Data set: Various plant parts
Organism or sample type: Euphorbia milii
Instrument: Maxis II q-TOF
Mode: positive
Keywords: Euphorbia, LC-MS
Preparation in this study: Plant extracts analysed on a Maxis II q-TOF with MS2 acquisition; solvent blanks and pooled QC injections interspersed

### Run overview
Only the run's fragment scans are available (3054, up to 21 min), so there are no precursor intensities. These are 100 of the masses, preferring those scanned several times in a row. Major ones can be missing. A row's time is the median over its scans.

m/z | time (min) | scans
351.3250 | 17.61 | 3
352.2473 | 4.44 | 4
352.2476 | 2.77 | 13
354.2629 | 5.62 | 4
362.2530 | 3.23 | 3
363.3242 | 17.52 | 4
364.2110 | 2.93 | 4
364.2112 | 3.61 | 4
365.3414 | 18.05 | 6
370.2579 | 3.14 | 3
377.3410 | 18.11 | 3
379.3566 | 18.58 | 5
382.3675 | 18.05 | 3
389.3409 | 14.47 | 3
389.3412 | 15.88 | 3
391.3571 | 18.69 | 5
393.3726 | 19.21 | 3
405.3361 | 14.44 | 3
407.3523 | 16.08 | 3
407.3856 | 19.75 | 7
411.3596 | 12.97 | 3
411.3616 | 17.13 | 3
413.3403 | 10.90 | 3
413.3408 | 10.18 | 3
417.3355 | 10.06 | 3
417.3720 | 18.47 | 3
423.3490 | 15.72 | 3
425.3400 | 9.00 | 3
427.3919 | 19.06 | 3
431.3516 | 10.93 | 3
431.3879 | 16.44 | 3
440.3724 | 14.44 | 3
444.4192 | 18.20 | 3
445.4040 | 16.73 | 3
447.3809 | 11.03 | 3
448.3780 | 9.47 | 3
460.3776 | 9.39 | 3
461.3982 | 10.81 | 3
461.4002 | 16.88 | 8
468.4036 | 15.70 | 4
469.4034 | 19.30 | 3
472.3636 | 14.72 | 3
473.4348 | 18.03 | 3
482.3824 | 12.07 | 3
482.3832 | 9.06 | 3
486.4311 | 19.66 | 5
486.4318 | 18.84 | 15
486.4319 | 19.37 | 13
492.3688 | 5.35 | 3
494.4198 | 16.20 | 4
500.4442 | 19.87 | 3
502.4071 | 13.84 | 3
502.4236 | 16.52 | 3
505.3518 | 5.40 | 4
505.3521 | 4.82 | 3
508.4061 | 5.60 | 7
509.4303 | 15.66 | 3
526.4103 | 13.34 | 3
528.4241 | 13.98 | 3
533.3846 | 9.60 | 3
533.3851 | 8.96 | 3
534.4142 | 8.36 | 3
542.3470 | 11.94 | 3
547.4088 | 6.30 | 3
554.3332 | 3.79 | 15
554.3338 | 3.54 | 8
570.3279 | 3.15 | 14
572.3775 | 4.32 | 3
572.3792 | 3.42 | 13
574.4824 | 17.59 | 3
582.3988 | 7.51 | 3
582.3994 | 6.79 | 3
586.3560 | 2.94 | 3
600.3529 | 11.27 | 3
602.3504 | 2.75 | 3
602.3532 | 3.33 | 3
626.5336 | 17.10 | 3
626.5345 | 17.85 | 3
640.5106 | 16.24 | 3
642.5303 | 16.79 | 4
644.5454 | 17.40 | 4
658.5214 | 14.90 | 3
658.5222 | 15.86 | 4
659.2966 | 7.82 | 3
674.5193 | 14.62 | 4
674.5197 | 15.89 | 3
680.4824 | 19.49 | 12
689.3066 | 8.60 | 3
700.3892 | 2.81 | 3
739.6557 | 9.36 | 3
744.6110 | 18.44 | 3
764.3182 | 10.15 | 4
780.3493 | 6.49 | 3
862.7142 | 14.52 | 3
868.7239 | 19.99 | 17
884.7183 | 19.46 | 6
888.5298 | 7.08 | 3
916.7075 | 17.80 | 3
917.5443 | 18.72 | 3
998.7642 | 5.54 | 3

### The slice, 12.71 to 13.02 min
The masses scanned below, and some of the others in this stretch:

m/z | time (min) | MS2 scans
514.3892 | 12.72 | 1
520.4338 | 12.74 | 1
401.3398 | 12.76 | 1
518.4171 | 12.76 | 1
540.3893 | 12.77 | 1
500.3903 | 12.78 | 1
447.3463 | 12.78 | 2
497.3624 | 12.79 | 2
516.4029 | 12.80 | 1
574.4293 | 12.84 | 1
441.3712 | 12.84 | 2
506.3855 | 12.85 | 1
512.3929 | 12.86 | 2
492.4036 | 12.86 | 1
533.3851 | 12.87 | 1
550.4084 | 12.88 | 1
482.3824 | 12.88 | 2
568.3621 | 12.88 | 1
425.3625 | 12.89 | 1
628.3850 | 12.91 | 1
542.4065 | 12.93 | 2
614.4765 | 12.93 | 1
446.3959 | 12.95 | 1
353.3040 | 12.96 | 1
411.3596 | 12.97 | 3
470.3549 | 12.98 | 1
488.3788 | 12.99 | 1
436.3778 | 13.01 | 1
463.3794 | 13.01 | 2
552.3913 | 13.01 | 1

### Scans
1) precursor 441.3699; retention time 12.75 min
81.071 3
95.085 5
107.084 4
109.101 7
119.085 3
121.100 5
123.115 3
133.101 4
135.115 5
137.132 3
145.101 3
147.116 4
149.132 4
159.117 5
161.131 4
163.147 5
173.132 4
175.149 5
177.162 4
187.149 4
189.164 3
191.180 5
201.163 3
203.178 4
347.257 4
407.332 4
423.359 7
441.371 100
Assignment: Composition C30H49O2+; not identified further. Estimated probability 0.93. Class: Prenol lipids.

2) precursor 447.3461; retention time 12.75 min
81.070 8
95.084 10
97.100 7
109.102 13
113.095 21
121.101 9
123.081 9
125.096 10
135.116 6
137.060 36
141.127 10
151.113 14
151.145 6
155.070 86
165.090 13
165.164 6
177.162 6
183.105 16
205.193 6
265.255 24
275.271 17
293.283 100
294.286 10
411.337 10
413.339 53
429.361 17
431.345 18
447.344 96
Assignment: Tentative formulas, best first: C28H47O4+ 0.74; C23H47N2O6+ 0.10. Assuming C28H47O4+: peaks explained: 293.283 C20H37O+, 155.070 C8H11O3+. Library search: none.

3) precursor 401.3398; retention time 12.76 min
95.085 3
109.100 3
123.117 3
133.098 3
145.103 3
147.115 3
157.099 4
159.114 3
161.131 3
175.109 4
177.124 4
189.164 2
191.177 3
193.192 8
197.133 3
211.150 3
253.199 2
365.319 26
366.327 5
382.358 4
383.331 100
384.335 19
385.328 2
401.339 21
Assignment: Assigned product ions: 383.331 C27H43O+, 365.319 C27H41+. Composition C27H45O2+; not identified further. Estimated probability 0.99. Class: Steroids and steroid derivatives.

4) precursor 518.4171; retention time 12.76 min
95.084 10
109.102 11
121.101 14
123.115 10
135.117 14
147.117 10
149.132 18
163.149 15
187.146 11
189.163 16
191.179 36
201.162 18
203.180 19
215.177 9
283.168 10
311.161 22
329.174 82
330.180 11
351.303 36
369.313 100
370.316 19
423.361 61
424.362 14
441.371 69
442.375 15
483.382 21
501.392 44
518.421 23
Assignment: Neutral losses: NH3 to 501.392, H2O + NH3 to 483.382. Fragment formulas: 501.392 C32H53O4+, 441.371 C30H49O2+, 423.361 C30H47O+, 369.313 C26H41O+. Best ion formula, uncertain: C32H56NO4+. Estimated probability 0.54.

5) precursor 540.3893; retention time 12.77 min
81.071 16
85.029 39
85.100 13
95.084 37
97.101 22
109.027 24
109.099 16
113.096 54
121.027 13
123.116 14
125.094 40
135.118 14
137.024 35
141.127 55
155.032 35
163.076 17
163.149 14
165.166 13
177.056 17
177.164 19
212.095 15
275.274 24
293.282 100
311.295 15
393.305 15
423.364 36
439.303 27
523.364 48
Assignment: Neutral losses: NH3 to 523.364. Tentative formulas, best first: C30H54NO7+ 0.70. The first would be C30H50O7 as [M+NH4]+. Assuming C30H54NO7+: fragments: 523.364 C30H51O7+, 293.282 C20H37O+, 141.127 C9H17O+, 125.094 C8H13O+, 113.096 C7H13O+, 85.029 C4H5O2+. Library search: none.

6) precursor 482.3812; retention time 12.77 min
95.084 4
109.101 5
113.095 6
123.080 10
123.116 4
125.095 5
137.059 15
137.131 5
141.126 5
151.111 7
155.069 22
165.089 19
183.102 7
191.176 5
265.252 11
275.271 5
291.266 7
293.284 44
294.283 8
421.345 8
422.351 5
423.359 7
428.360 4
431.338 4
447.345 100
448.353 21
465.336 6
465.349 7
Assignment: Neutral losses: H2O + NH3 to 447.345. Tentative formulas, best first: C28H52NO5+ 0.48. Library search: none.

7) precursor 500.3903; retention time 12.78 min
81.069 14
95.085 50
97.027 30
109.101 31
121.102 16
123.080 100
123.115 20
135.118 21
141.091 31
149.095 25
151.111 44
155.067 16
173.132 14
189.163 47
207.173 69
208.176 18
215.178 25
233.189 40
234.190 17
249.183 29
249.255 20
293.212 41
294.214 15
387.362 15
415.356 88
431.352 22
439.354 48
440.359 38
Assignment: Low-mass fragments fit 135.118 C10H15+. No formula scored well. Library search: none.

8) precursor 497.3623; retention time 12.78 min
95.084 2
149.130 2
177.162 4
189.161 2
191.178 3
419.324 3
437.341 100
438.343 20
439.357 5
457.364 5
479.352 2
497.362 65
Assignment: Neutral losses: C2H4O2 to 437.341. Composition C32H49O4+; not identified further. A better scan would help confirm this. Estimated probability 0.94.

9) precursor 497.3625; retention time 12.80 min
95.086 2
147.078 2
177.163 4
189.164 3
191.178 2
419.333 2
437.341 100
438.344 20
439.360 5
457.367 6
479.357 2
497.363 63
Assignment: Neutral losses: C2H4O2 to 437.341. Composition C32H49O4+; not identified further. A better scan would help confirm this. Estimated probability 0.95.

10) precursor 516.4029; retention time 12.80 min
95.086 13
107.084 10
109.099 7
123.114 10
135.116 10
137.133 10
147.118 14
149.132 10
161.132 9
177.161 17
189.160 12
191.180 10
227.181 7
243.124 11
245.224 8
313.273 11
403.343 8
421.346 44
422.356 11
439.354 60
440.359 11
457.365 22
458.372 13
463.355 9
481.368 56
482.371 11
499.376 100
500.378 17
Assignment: C32H54NO4+; most likely C32H50O4 as [M+NH4]+. No structure assigned. Estimated probability 0.93.

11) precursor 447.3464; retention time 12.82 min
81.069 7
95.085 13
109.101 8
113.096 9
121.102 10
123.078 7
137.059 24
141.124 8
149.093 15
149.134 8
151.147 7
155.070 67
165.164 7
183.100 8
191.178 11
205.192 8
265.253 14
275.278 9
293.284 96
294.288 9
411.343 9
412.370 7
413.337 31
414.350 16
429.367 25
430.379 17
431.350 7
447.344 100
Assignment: Best ion formula, uncertain: C26H48NaO4+. This ion alone may not settle the call. Estimated probability 0.76.

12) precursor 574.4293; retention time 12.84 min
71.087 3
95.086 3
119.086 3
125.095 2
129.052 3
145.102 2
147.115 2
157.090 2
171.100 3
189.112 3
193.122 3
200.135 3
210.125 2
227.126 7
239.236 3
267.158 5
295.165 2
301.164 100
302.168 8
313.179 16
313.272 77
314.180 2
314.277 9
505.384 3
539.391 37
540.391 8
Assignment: Neutral losses: H2O + NH3 to 539.391. Assigned ions: 539.391 C31H55O7+, 313.272 C19H37O3+, 301.164 C15H25O6+. Best ion formula, uncertain: C31H60NO8+.

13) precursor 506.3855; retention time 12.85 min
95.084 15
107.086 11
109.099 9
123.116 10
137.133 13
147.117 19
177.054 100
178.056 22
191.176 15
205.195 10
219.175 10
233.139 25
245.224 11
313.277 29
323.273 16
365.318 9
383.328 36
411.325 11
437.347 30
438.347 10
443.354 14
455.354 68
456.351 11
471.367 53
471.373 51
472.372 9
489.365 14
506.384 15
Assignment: Assigned product ions: 443.354 C29H47O3+, 383.328 C27H43O+, 233.139 C11H21O5+, 177.054 C10H9O3+, 147.117 C11H15+, 95.084 C7H11+. Best ion formula, uncertain: C30H52NO5+. Estimated probability 0.57.

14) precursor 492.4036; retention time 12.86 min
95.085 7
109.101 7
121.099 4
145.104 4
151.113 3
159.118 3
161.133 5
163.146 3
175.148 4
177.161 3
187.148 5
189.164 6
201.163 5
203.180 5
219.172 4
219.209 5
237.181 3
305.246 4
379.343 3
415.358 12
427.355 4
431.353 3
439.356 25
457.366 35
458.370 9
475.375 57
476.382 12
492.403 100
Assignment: Peaks explained: 475.375 C30H51O4+, 457.366 C30H49O3+, 439.356 C30H47O2+, 415.358 C28H47O2+. Composition C30H54NO4+; not identified further. Estimated probability 1.00.

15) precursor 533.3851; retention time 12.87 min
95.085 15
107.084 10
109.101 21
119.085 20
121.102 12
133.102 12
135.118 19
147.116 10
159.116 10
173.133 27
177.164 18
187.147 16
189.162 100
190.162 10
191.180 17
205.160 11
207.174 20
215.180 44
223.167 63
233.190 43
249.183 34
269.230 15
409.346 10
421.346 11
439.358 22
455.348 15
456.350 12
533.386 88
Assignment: Peaks explained: 233.190 C16H25O+, 223.167 C14H23O2+, 215.180 C16H23+, 189.162 C14H21+. Best ion formula, uncertain: C32H53O6+. Estimated probability 0.81.

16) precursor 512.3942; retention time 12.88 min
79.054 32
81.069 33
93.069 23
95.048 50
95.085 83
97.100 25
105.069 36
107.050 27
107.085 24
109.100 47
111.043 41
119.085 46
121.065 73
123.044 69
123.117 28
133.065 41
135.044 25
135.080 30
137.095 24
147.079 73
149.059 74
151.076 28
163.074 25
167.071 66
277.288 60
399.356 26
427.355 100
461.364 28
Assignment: Low-mass fragments fit 123.117 C9H15+, 97.100 C7H13+. No formula scored well. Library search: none.

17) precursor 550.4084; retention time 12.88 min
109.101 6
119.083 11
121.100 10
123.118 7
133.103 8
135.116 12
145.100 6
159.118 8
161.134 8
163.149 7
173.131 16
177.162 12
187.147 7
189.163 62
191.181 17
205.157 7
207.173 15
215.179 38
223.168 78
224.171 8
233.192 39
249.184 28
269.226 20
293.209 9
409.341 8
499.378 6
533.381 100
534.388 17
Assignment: Neutral losses: NH3 to 533.381. Fragments: 533.381 C32H53O6+, 223.168 C14H23O2+. C32H56NO6+; most likely C32H52O6 as [M+NH4]+. No structure assigned. Estimated probability 0.83.

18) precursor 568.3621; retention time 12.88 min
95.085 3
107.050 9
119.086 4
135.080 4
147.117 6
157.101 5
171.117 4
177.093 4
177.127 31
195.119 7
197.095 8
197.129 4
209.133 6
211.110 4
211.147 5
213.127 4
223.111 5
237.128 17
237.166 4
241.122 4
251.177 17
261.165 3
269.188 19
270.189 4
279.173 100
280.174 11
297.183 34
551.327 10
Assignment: Assigned ions: 297.183 C20H25O2+, 279.173 C20H23O+. Best ion formula, uncertain: C34H50NO6+. Estimated probability 0.72.

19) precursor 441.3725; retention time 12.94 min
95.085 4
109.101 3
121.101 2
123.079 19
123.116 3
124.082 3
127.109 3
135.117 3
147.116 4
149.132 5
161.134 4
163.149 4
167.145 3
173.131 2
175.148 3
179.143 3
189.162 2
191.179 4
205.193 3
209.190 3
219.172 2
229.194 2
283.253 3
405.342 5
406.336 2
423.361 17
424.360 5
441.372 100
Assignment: Fragments: 423.361 C30H47O+, 123.079 C8H11O+. Composition C30H49O2+; not identified further. Estimated probability 1.00. Class: Prenol lipids.

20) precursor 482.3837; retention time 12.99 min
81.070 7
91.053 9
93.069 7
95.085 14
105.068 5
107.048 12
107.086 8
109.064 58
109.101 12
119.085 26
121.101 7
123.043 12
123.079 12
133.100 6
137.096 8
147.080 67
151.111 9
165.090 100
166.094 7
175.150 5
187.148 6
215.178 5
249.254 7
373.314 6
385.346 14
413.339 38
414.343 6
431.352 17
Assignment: Assigned product ions: 165.090 C10H13O2+, 147.080 C10H11O+, 119.085 C9H11+, 109.064 C7H9O+. C28H52NO5+; most likely C28H48O5 as [M+NH4]+. No structure assigned. Estimated probability 0.80.

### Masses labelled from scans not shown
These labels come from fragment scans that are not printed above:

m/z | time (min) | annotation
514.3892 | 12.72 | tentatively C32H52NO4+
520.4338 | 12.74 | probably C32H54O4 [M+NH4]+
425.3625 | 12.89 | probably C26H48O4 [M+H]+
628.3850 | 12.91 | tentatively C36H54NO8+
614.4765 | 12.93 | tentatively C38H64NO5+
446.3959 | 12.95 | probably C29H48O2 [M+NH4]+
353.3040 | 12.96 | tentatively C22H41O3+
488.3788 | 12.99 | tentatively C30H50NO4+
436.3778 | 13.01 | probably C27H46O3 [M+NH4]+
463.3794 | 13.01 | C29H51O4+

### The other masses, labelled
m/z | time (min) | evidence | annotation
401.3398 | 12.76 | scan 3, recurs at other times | C27H45O2+ (perhaps background, or a peak's tail)
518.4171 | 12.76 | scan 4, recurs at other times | tentatively C32H56NO4+ (perhaps background, or a peak's tail)
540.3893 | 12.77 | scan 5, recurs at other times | no label (perhaps background, or a peak's tail)
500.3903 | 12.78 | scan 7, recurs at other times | no label (perhaps background, or a peak's tail)
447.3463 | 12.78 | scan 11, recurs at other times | tentatively C26H48NaO4+ (perhaps background, or a peak's tail)
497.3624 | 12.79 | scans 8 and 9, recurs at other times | probably C32H49O4+ (perhaps background, or a peak's tail)
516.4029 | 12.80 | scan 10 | probably C32H50O4 [M+NH4]+
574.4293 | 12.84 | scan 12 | tentatively C31H60NO8+
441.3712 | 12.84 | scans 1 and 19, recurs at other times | C30H49O2+ (perhaps background, or a peak's tail)
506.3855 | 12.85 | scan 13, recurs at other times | tentatively C30H52NO5+ (perhaps background, or a peak's tail)
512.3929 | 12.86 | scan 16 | no label
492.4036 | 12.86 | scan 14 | C30H54NO4+
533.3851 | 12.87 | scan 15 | tentatively C32H53O6+
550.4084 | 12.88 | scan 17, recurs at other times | probably C32H52O6 [M+NH4]+ (perhaps background, or a peak's tail)
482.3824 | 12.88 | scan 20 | probably C28H48O5 [M+NH4]+
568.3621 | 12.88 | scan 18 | tentatively C34H50NO6+
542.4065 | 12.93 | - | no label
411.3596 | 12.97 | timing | probably [M+H-H2O]+ of the molecule that gives 446.3959 (C29H48O2)
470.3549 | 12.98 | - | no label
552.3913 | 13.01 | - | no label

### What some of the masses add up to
- At 12.95 min, 2 masses probably come from one molecule, C29H48O2: 446.3959 [M+NH4]+ and 411.3596 [M+H-H2O]+.